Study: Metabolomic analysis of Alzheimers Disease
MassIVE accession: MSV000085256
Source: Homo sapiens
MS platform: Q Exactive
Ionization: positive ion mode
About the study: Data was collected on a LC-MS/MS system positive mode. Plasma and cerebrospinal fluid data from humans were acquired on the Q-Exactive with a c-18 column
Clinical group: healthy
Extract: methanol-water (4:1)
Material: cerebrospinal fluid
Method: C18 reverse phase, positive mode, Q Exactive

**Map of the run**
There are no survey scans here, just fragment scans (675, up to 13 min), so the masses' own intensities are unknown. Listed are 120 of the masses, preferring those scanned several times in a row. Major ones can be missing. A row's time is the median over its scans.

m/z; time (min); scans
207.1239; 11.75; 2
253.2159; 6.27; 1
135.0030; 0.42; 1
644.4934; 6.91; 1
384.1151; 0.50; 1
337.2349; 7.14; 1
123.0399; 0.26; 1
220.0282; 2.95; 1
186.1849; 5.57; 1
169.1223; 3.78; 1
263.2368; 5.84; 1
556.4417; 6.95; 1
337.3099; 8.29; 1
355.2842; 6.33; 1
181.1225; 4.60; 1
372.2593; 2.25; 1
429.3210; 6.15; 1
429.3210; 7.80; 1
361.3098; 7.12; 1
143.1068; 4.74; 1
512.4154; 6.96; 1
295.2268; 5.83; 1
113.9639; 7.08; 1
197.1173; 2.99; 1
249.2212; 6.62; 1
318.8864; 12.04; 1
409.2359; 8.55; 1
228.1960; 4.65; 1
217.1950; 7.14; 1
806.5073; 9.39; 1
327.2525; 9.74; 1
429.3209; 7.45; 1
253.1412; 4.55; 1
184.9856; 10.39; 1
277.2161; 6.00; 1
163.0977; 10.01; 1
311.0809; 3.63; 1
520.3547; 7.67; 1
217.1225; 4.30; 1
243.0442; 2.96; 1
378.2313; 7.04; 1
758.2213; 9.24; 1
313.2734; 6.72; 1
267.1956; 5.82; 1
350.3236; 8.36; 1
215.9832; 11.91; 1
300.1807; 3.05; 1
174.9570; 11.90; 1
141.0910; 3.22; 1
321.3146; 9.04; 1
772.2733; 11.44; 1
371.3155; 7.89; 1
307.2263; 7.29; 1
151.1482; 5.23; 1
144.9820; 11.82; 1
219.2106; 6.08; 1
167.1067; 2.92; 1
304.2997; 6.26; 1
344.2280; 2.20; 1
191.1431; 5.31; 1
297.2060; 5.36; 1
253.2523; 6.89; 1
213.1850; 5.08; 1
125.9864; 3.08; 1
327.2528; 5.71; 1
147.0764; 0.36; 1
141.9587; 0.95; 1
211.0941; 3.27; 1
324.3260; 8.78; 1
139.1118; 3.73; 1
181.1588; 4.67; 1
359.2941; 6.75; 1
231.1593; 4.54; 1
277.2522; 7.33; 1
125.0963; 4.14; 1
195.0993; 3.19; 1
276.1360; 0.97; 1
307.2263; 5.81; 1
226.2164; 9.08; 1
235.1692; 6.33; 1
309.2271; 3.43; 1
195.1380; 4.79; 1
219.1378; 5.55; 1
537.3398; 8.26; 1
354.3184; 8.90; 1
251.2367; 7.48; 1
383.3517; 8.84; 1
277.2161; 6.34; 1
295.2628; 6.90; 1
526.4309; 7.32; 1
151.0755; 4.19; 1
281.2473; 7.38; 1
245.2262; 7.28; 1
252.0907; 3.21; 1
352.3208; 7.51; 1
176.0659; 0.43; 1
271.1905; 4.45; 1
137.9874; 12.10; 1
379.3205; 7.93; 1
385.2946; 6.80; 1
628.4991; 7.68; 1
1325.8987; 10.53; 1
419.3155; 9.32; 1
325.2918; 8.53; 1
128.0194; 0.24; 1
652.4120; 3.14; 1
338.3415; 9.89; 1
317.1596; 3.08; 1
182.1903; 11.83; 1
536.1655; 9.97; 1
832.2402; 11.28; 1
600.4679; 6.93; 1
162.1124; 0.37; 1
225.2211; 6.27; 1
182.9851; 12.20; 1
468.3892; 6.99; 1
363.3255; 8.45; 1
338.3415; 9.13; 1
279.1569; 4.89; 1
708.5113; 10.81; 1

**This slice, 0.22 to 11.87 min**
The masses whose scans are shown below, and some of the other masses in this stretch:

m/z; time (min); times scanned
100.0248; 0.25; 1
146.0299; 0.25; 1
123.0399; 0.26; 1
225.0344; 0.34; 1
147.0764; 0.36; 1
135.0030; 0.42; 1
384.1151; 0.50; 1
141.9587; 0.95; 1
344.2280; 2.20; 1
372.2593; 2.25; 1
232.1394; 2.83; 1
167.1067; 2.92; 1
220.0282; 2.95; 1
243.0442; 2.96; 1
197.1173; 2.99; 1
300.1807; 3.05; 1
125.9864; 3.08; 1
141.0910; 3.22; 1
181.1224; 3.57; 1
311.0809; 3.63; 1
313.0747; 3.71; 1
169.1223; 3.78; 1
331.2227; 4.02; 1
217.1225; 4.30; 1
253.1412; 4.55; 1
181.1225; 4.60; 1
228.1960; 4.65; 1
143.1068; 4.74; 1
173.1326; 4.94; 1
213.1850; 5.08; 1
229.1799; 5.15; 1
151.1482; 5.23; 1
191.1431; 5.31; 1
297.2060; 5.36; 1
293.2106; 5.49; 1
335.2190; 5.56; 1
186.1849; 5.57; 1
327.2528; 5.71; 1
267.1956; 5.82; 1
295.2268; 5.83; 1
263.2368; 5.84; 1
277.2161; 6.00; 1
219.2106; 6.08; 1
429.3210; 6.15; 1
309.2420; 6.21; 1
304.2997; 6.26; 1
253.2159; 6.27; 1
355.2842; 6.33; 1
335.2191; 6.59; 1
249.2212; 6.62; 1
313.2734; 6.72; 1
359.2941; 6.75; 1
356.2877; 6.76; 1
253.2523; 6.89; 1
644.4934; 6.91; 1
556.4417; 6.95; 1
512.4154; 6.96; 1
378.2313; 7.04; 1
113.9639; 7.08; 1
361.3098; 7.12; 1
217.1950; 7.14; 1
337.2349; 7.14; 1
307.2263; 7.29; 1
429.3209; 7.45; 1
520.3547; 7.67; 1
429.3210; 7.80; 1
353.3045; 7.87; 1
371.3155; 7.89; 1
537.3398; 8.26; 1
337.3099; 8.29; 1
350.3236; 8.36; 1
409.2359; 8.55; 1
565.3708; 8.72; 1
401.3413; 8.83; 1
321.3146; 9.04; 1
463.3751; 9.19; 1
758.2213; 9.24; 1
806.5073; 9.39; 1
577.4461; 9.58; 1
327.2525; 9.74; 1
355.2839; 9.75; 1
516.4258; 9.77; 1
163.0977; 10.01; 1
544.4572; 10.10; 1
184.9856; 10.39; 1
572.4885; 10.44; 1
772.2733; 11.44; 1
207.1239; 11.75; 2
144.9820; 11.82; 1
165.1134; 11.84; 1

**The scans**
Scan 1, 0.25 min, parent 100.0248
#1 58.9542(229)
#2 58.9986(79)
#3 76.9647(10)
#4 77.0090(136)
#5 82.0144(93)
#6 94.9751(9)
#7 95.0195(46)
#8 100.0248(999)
Likely magnesium adduct ion: MgC2H6NO2+. Confidence 0.74.

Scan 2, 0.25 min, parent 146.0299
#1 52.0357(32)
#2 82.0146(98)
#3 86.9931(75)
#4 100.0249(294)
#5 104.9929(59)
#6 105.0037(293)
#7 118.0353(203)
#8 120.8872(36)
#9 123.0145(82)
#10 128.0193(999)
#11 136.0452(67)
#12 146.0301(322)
Likely magnesium adduct ion: MgC3H8NO4+. Confidence 0.95.

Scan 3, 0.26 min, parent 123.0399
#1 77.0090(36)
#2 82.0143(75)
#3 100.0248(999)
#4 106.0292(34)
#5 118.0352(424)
Likely magnesium adduct ion: MgC4H7N2O+. Confidence 0.90.

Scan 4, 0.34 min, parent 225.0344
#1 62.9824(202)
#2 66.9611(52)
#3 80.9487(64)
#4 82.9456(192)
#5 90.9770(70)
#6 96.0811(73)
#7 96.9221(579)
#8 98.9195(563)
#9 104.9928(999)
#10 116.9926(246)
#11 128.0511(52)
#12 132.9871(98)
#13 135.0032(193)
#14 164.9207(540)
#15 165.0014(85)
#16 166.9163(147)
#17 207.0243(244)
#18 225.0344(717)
Neutral losses: H2O to 207.0243, C6H10O5 to 62.9824.

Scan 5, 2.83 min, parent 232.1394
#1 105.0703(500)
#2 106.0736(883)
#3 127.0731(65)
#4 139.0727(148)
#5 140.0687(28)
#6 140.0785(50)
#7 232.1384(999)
Best ion formula, uncertain: C11H15N6+. What was isolated is the M+1 isotope of that ion.

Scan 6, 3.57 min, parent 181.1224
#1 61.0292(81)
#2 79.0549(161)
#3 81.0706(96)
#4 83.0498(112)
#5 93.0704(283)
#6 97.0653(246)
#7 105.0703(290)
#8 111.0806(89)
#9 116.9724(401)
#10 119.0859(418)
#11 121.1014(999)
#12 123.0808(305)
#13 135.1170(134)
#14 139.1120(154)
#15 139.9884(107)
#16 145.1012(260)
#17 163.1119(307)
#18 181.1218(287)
Likely formula C11H16O2 ([M+H]+, ion C11H17O2+). Confidence 0.84.
Annotated peaks:
  m/z 181.1218 precursor
  m/z 163.1119 C11H15O+
  m/z 145.1012 C11H13+
  m/z 139.1120 C9H15O+
  m/z 135.1170 C10H15+
  m/z 123.0808 C8H11O+
  m/z 121.1014 C9H13+
  m/z 119.0859 C9H11+
  m/z 111.0806 C7H11O+
  m/z 105.0703 C8H9+
  m/z 97.0653 C6H9O+
  m/z 93.0704 C7H9+
  m/z 83.0498 C5H7O+
  m/z 81.0706 C6H9+
  m/z 79.0549 C6H7+
  m/z 61.0292 C2H5O2+

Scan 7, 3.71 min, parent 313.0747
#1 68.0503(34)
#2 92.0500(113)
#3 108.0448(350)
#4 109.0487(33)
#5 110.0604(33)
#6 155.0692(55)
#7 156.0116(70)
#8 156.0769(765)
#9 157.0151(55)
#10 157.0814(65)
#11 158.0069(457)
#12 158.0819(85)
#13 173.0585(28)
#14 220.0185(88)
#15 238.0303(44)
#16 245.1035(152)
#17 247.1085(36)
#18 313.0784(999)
Fragments with one fitting formula: 156.0769 C6H10N3O2+, 108.0448 C6H6NO+, 92.0500 C6H6N+. Tentative formulas, best first: C9H14N4NaO7+, score 0.47.

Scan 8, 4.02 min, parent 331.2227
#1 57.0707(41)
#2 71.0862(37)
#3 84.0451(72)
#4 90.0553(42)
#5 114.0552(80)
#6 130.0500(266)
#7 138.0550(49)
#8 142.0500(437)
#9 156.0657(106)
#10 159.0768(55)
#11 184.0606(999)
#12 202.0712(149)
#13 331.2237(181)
Likely formula C16H30N2O5 ([M+H]+, ion C16H31N2O5+).

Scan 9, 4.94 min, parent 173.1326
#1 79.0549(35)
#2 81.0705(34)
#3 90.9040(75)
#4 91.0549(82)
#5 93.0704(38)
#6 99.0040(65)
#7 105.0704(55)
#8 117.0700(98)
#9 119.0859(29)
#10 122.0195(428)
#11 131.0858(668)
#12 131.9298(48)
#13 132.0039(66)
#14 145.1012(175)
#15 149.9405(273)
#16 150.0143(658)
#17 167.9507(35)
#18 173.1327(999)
Composition C13H17+; not identified further.

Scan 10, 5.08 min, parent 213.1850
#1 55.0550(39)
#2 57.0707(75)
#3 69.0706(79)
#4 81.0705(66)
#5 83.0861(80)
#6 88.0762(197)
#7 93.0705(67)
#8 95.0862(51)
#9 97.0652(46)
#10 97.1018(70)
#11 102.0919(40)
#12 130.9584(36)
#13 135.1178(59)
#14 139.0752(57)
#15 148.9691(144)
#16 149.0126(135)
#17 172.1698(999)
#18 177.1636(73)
Likely formula C13H24O2 ([M+H]+, ion C13H25O2+). Some main peaks are unassigned, so the spectrum may be mixed.

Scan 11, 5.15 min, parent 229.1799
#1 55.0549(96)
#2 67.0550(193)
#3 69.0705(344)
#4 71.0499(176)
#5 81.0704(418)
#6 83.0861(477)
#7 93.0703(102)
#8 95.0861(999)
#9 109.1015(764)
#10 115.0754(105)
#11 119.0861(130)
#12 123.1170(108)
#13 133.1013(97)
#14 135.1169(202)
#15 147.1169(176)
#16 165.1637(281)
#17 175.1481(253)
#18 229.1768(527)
Neutral losses: 3 H2O to 175.1481, CH2O2 + H2O to 165.1637. Tentative formulas, best first: C13H25O3+, score 0.82. Assuming C13H25O3+: peaks explained: 175.1481 C13H19+, 165.1637 C12H21+, 147.1169 C11H15+, 135.1169 C10H15+, 133.1013 C10H13+, 123.1170 C9H15+, 119.0861 C9H11+, 115.0754 C6H11O2+, 109.1015 C8H13+, 95.0861 C7H11+, 93.0703 C7H9+, 83.0861 C6H11+, 81.0704 C6H9+, 71.0499 C4H7O+, 69.0705 C5H9+, 67.0550 C5H7+, 55.0549 C4H7+.

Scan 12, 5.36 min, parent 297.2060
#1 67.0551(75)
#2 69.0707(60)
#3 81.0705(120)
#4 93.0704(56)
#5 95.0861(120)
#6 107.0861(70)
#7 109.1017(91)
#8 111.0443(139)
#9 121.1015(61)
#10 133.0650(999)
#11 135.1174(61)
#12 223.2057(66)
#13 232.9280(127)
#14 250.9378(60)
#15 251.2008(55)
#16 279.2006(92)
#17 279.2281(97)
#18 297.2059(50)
Tentative formulas, best first: C17H29O4+, score 0.88. The first would be C17H28O4 as [M+H]+. Assuming C17H29O4+: assigned product ions: 251.2008 C16H27O2+, 223.2057 C15H27O+, 135.1174 C10H15+, 133.0650 C9H9O+, 121.1015 C9H13+, 111.0443 C6H7O2+, 109.1017 C8H13+, 107.0861 C8H11+, 95.0861 C7H11+, 93.0704 C7H9+, 81.0705 C6H9+, 69.0707 C5H9+, 67.0551 C5H7+.

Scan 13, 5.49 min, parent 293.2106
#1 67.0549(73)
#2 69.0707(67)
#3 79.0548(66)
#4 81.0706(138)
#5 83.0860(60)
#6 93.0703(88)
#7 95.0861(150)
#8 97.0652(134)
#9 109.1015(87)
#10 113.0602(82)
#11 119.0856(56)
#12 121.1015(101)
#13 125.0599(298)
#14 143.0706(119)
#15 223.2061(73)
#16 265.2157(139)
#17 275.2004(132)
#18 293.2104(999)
Neutral losses: H2O to 275.2004, CO to 265.2157. Fragments with one fitting formula: 143.0706 C7H11O3+, 125.0599 C7H9O2+, 121.1015 C9H13+, 119.0856 C9H11+, 113.0602 C6H9O2+, 109.1015 C8H13+, 97.0652 C6H9O+, 95.0861 C7H11+, 93.0703 C7H9+, 83.0860 C6H11+, 81.0706 C6H9+, 79.0548 C6H7+, 67.0549 C5H7+.

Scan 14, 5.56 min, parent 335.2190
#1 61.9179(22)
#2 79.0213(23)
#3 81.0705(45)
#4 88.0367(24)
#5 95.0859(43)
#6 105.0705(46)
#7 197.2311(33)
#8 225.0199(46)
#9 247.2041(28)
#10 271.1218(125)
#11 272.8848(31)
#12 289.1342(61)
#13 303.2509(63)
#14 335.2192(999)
Composition C18H32NaO4+; not identified further. This ion alone may not settle the call.

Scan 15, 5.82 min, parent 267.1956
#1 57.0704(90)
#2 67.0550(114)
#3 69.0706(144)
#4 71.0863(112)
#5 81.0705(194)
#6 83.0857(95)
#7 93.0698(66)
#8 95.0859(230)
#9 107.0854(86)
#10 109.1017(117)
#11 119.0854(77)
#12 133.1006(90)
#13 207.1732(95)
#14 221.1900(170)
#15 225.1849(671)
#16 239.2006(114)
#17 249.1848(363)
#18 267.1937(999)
Neutral losses: H2O to 249.1848, CO to 239.2006, C2H2O to 225.1849, CH2O2 to 221.1900. Fragments with one fitting formula: 119.0854 C9H11+, 109.1017 C8H13+, 107.0854 C8H11+, 95.0859 C7H11+, 93.0698 C7H9+, 83.0857 C6H11+, 81.0705 C6H9+, 71.0863 C5H11+, 69.0706 C5H9+, 67.0550 C5H7+, 57.0704 C4H9+.

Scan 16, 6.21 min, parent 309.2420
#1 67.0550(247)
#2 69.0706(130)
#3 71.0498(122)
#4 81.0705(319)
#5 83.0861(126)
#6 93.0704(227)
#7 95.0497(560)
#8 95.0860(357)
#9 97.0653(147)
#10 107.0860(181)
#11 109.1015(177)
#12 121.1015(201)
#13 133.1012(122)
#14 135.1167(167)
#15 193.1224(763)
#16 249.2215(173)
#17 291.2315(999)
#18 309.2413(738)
Neutral losses: H2O to 291.2315, C2H4O2 to 249.2215. Fragments with one fitting formula: 133.1012 C10H13+, 121.1015 C9H13+, 109.1015 C8H13+, 107.0860 C8H11+, 97.0653 C6H9O+, 95.0860 C7H11+, 95.0497 C6H7O+, 93.0704 C7H9+, 83.0861 C6H11+, 81.0705 C6H9+, 71.0498 C4H7O+, 69.0706 C5H9+, 67.0550 C5H7+.

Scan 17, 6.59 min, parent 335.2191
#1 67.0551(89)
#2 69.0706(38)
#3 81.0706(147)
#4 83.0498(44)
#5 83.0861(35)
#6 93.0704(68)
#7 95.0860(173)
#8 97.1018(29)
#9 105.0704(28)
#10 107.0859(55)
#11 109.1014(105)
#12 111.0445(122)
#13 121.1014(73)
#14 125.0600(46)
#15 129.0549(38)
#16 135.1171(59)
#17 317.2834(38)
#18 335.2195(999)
Likely formula C18H32O4 ([M+Na]+, ion C18H32NaO4+). Confidence 0.80.
Annotated peaks:
  m/z 335.2195 precursor
  m/z 135.1171 C10H15+
  m/z 129.0549 C6H9O3+
  m/z 125.0600 C7H9O2+
  m/z 121.1014 C9H13+
  m/z 111.0445 C6H7O2+
  m/z 109.1014 C8H13+
  m/z 107.0859 C8H11+
  m/z 105.0704 C8H9+
  m/z 97.1018 C7H13+
  m/z 95.0860 C7H11+
  m/z 93.0704 C7H9+
  m/z 83.0861 C6H11+
  m/z 83.0498 C5H7O+
  m/z 81.0706 C6H9+
  m/z 69.0706 C5H9+
  m/z 67.0551 C5H7+

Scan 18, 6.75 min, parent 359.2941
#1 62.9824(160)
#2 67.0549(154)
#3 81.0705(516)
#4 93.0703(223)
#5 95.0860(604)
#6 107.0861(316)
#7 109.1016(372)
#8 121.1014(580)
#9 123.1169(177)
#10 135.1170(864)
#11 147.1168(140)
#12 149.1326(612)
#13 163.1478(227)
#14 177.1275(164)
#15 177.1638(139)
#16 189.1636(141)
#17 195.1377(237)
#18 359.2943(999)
[M+H-H2O]+ of C24H40O3; best candidate, uncertain: Lithocholic acid, CC(CCC(=O)O)C1CCC2C3CCC4CC(O)CCC4(C)C3CCC12C. Confidence 0.61. Likely class: Steroids and steroid derivatives.
Structure candidates for C24H40O3 [M+H-H2O]+, most likely first:
  Lithocholic acid, CC(CCC(=O)O)C1CCC2C3CCC4CC(O)CCC4(C)C3CCC12C (61%)
  CC(CCC(=O)O)C1CCC2C3CCC4CCCC(O)C4(C)C3CCC12C (4%)
  7alpha-Hydroxy-5beta-cholan-24-oic Acid, CC(CCC(=O)O)C1CCC2C3C(O)CC4CCCCC4(C)C3CCC12C (3%)
  something else (32%)
Annotated peaks:
  m/z 359.2943 precursor
  m/z 195.1377 C12H19O2+
  m/z 189.1636 C14H21+
  m/z 177.1638 C13H21+
  m/z 177.1275 C12H17O+
  m/z 163.1478 C12H19+
  m/z 149.1326 C11H17+
  m/z 147.1168 C11H15+
  m/z 135.1170 C10H15+
  m/z 123.1169 C9H15+
  m/z 121.1014 C9H13+
  m/z 109.1016 C8H13+
  m/z 107.0861 C8H11+
  m/z 95.0860 C7H11+
  m/z 93.0703 C7H9+
  m/z 81.0705 C6H9+
  m/z 67.0549 C5H7+

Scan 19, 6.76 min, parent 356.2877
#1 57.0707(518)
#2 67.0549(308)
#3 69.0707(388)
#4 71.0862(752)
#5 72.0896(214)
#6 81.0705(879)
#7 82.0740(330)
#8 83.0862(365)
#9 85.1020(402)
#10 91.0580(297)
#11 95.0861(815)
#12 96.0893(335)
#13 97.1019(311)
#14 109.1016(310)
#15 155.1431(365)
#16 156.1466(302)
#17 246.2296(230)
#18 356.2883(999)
Fragments with one fitting formula: 155.1431 C10H19O+, 109.1016 C8H13+, 97.1019 C7H13+, 95.0861 C7H11+, 85.1020 C6H13+, 83.0862 C6H11+, 81.0705 C6H9+, 71.0862 C5H11+, 67.0549 C5H7+.

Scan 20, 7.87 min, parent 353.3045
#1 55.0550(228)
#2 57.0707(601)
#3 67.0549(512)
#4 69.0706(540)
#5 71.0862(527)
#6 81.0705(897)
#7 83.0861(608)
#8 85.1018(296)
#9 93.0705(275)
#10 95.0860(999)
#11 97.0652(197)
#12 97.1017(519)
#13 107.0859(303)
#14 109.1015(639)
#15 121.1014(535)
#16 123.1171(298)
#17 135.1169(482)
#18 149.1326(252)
Likely the lipid MG 19:1 (C22H42O4, [M+H-H2O]+). Confidence 0.85.
Annotated peaks:
  m/z 149.1326 C11H17+
  m/z 135.1169 C10H15+
  m/z 123.1171 C9H15+
  m/z 121.1014 C9H13+
  m/z 109.1015 C8H13+
  m/z 107.0859 C8H11+
  m/z 97.1017 C7H13+
  m/z 97.0652 C6H9O+
  m/z 95.0860 C7H11+
  m/z 93.0705 C7H9+
  m/z 85.1018 C6H13+
  m/z 83.0861 C6H11+
  m/z 81.0705 C6H9+
  m/z 71.0862 C5H11+
  m/z 69.0706 C5H9+
  m/z 67.0549 C5H7+
  m/z 57.0707 C4H9+
  m/z 55.0550 C4H7+

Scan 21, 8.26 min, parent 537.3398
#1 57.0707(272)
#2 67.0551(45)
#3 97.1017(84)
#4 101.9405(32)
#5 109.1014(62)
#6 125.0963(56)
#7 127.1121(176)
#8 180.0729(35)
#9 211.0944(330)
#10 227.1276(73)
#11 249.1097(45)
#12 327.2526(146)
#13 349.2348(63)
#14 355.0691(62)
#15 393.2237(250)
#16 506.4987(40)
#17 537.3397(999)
Best ion formula, uncertain: C28H50NaO8+.
Annotated peaks:
  m/z 537.3397 precursor
  m/z 327.2526 C17H36NaO4+
  m/z 249.1097 C12H18NaO4+
  m/z 227.1276 C12H19O4+
  m/z 211.0944 C9H16NaO4+
  m/z 127.1121 C8H15O+
  m/z 125.0963 C8H13O+
  m/z 109.1014 C8H13+
  m/z 97.1017 C7H13+
  m/z 67.0551 C5H7+
  m/z 57.0707 C4H9+

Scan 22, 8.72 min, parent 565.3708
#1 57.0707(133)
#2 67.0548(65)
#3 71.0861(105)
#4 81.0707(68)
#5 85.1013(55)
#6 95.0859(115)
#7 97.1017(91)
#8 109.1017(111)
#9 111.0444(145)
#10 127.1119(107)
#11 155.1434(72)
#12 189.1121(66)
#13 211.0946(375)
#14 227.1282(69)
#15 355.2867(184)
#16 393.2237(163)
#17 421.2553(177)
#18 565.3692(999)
Fragments with one fitting formula: 155.1434 C10H19O+, 127.1119 C8H15O+, 111.0444 C6H7O2+, 109.1017 C8H13+, 97.1017 C7H13+, 95.0859 C7H11+, 85.1013 C6H13+, 81.0707 C6H9+, 71.0861 C5H11+, 67.0548 C5H7+.

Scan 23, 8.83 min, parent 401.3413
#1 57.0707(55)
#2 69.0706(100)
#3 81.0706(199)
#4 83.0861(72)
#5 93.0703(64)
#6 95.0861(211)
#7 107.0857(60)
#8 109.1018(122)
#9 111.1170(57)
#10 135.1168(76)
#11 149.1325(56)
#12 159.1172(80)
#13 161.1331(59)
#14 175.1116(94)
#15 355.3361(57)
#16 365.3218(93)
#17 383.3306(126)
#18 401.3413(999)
Likely 7-Oxocholesterol, CC(C)CCCC(C)C1CCC2C3C(=O)C=C4CC(O)CCC4(C)C3CCC12C or a close isomer (C27H44O2, [M+H]+). Confidence 0.75. Likely class: Steroids and steroid derivatives.
Structure candidates for C27H44O2 [M+H]+, most likely first:
  7-Oxocholesterol, CC(C)CCCC(C)C1CCC2C3C(=O)C=C4CC(O)CCC4(C)C3CCC12C (44%)
  CC(C)CCCC(C)C1CCC2C3C(=O)C4OC45CCCCC5(C)C3CCC12C (6%)
  7-Dehydrocholesterol 5,6-oxide, CC(C)CCCC(C)C1CCC2C3=CC4OC45CC(O)CCC5(C)C3CCC21C (4%)
  something else (46%)
Annotated peaks:
  m/z 401.3413 precursor
  m/z 365.3218 C27H41+
  m/z 355.3361 C26H43+
  m/z 175.1116 C12H15O+
  m/z 161.1331 C12H17+
  m/z 159.1172 C12H15+
  m/z 149.1325 C11H17+
  m/z 135.1168 C10H15+
  m/z 111.1170 C8H15+
  m/z 109.1018 C8H13+
  m/z 107.0857 C8H11+
  m/z 95.0861 C7H11+
  m/z 93.0703 C7H9+
  m/z 83.0861 C6H11+
  m/z 81.0706 C6H9+
  m/z 69.0706 C5H9+
  m/z 57.0707 C4H9+

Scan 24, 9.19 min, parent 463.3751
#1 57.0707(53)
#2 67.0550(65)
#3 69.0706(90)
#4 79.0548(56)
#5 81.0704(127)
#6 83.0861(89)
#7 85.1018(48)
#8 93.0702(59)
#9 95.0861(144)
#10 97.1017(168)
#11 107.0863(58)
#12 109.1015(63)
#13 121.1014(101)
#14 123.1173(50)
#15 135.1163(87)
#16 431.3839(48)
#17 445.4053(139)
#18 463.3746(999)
Fragments with one fitting formula: 123.1173 C9H15+, 121.1014 C9H13+, 109.1015 C8H13+, 107.0863 C8H11+, 97.1017 C7H13+, 95.0861 C7H11+, 93.0702 C7H9+, 85.1018 C6H13+, 83.0861 C6H11+, 81.0704 C6H9+, 79.0548 C6H7+, 69.0706 C5H9+, 67.0550 C5H7+.

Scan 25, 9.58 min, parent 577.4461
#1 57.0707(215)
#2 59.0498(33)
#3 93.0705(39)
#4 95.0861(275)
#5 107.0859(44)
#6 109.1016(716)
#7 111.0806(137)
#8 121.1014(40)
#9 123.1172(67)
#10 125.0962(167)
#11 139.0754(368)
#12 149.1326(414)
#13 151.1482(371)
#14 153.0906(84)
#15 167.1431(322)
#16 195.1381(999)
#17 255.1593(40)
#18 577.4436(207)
Best ion formula, uncertain: C35H61O6+. Confidence 0.76.
Annotated peaks:
  m/z 577.4436 precursor
  m/z 195.1381 C12H19O2+
  m/z 167.1431 C11H19O+
  m/z 153.0906 C9H13O2+
  m/z 151.1482 C11H19+
  m/z 149.1326 C11H17+
  m/z 139.0754 C8H11O2+
  m/z 125.0962 C8H13O+
  m/z 123.1172 C9H15+
  m/z 111.0806 C7H11O+
  m/z 109.1016 C8H13+
  m/z 107.0859 C8H11+
  m/z 95.0861 C7H11+
  m/z 57.0707 C4H9+

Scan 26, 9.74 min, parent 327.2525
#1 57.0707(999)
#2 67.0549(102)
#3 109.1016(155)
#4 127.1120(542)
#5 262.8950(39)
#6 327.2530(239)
Composition C19H35O4+; not identified further. Possibly formed in the source. Confidence 0.99.
Annotated peaks:
  m/z 327.2530 precursor
  m/z 127.1120 C8H15O+
  m/z 109.1016 C8H13+
  m/z 67.0549 C5H7+
  m/z 57.0707 C4H9+

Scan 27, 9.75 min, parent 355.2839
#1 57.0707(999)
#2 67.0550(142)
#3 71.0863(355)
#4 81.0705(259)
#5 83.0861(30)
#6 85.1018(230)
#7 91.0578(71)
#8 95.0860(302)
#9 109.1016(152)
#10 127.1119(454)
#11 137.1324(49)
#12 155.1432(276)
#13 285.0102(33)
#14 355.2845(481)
Composition C21H39O4+; not identified further. Possibly formed in the source. Confidence 0.98.
Annotated peaks:
  m/z 355.2845 precursor
  m/z 155.1432 C10H19O+
  m/z 137.1324 C10H17+
  m/z 127.1119 C8H15O+
  m/z 109.1016 C8H13+
  m/z 95.0860 C7H11+
  m/z 85.1018 C6H13+
  m/z 81.0705 C6H9+
  m/z 71.0863 C5H11+
  m/z 67.0550 C5H7+
  m/z 57.0707 C4H9+

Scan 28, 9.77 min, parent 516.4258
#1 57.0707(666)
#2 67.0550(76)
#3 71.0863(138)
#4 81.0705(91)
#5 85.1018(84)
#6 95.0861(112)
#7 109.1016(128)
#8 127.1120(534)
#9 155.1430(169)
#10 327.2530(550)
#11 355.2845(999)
Likely formula C29H54O6 ([M+NH4]+, ion C29H58NO6+). Confidence 1.00. Likely class: Glycerolipids.
Annotated peaks:
  m/z 355.2845 C21H39O4+
  m/z 327.2530 C19H35O4+
  m/z 155.1430 C10H19O+
  m/z 127.1120 C8H15O+
  m/z 109.1016 C8H13+
  m/z 95.0861 C7H11+
  m/z 85.1018 C6H13+
  m/z 81.0705 C6H9+
  m/z 71.0863 C5H11+
  m/z 67.0550 C5H7+
  m/z 57.0707 C4H9+

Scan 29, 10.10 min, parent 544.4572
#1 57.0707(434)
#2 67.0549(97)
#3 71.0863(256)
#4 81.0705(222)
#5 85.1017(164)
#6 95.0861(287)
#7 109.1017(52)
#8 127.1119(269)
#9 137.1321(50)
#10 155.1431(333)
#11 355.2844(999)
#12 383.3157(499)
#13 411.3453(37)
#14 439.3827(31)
Likely formula C31H58O6 ([M+NH4]+, ion C31H62NO6+). Confidence 1.00. Likely class: Glycerolipids.
Annotated peaks:
  m/z 383.3157 C23H43O4+
  m/z 355.2844 C21H39O4+
  m/z 155.1431 C10H19O+
  m/z 137.1321 C10H17+
  m/z 127.1119 C8H15O+
  m/z 109.1017 C8H13+
  m/z 95.0861 C7H11+
  m/z 85.1017 C6H13+
  m/z 81.0705 C6H9+
  m/z 71.0863 C5H11+
  m/z 67.0549 C5H7+
  m/z 57.0707 C4H9+

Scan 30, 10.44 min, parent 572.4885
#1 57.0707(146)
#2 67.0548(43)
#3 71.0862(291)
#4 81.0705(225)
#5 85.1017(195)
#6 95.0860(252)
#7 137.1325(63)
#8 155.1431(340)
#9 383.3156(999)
Lipid: TG 30:0 (C33H62O6, [M+NH4]+).
Annotated peaks:
  m/z 383.3156 C23H43O4+
  m/z 155.1431 C10H19O+
  m/z 137.1325 C10H17+
  m/z 95.0860 C7H11+
  m/z 85.1017 C6H13+
  m/z 81.0705 C6H9+
  m/z 71.0862 C5H11+
  m/z 67.0548 C5H7+
  m/z 57.0707 C4H9+

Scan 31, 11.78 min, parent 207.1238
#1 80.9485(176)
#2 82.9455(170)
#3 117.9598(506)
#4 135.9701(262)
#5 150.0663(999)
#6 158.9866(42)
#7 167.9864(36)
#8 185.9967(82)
Composition C10H15N4O+; not identified further. A better scan would help confirm this. Some main peaks are unassigned, so the spectrum may be mixed.

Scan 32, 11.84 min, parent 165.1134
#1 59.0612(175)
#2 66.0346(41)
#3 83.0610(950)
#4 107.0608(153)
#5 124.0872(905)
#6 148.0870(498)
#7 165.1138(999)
Composition C8H13N4+; not identified further. Confidence 1.00.
Annotated peaks:
  m/z 165.1138 precursor
  m/z 148.0870 C8H10N3+
  m/z 124.0872 C6H10N3+
  m/z 107.0608 C6H7N2+
  m/z 83.0610 C4H7N2+
  m/z 66.0346 C4H4N+
  m/z 59.0612 C2H7N2+

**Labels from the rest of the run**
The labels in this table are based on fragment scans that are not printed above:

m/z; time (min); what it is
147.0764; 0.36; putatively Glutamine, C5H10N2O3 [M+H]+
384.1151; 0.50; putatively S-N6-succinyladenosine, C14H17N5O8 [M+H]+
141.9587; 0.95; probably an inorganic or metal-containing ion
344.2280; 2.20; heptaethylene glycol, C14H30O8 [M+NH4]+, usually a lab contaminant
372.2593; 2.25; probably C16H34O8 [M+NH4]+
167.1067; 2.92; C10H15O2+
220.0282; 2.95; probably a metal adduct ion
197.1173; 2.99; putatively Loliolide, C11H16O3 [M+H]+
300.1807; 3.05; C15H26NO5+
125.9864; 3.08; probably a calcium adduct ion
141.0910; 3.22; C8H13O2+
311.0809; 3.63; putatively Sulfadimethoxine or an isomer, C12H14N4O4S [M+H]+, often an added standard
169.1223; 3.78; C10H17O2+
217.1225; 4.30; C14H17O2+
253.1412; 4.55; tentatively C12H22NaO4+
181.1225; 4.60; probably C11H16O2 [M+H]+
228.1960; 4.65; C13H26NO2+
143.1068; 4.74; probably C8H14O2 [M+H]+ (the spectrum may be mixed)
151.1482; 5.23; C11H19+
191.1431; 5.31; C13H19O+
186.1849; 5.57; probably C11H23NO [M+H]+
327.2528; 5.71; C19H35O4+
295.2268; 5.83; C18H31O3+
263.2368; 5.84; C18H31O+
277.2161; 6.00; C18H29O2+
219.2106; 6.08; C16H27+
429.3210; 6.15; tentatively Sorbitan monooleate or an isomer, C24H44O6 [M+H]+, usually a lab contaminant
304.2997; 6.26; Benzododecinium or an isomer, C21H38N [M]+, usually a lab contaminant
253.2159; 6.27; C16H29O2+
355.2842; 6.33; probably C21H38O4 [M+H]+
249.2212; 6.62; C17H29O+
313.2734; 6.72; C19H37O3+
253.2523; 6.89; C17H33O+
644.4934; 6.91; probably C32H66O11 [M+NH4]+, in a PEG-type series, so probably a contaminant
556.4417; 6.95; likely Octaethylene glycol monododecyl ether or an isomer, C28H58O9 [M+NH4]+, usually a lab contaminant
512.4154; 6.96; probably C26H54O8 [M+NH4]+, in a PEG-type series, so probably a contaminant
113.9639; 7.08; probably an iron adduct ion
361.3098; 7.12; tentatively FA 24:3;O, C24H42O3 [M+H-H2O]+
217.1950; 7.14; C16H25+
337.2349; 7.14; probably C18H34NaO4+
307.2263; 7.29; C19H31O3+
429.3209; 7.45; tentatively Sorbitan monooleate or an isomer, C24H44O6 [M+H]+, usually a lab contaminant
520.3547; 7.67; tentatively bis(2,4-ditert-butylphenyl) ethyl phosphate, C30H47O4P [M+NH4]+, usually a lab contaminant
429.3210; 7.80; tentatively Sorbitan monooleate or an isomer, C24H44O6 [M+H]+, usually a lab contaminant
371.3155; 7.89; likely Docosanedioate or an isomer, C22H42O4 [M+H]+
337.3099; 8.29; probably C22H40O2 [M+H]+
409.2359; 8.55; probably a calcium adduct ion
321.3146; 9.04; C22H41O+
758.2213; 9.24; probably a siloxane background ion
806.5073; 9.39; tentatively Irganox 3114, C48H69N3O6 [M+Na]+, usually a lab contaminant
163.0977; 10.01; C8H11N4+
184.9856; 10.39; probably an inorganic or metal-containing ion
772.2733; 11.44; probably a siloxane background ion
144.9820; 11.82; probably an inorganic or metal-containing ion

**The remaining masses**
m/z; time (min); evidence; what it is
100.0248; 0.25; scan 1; probably a magnesium adduct ion
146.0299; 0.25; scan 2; probably a magnesium adduct ion
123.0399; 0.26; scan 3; probably a magnesium adduct ion
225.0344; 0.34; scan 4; no label
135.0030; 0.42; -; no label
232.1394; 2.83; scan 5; perhaps an isotope peak of C11H15N6+
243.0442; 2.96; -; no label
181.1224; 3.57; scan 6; probably C11H16O2 [M+H]+
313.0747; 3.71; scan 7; no label
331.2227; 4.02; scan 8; probably C16H30N2O5 [M+H]+
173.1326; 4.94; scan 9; probably C13H17+
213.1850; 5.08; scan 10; probably C13H24O2 [M+H]+ (the spectrum may be mixed)
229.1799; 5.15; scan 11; no label
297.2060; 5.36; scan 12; no label
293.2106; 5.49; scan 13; no label
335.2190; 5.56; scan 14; probably C18H32NaO4+
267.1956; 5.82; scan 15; no label
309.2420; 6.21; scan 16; no label
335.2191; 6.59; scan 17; probably C18H32O4 [M+Na]+
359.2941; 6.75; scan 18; tentatively Lithocholic acid, C24H40O3 [M+H-H2O]+
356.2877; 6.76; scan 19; no label
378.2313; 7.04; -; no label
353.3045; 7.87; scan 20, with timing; probably [M+H-H2O]+ of the molecule that gives 371.3155 (likely Docosanedioate or an isomer)
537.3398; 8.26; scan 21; tentatively C28H50NaO8+
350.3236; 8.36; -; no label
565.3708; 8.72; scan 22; no label
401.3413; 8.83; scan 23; likely 7-Oxocholesterol or an isomer, C27H44O2 [M+H]+
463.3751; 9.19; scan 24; no label
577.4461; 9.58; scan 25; tentatively C35H61O6+
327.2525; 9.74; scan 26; C19H35O4+
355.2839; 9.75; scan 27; C21H39O4+
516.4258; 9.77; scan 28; probably C29H54O6 [M+NH4]+
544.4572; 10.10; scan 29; probably C31H58O6 [M+NH4]+
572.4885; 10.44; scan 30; TG 30:0, C33H62O6 [M+NH4]+
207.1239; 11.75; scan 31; probably C10H15N4O+ (the spectrum may be mixed)
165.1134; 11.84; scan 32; C8H13N4+

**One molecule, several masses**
- At 7.89 min, 2 masses probably come from one molecule, likely Docosanedioate or an isomer (C22H42O4): 371.3155 [M+H]+ and 353.3045 [M+H-H2O]+.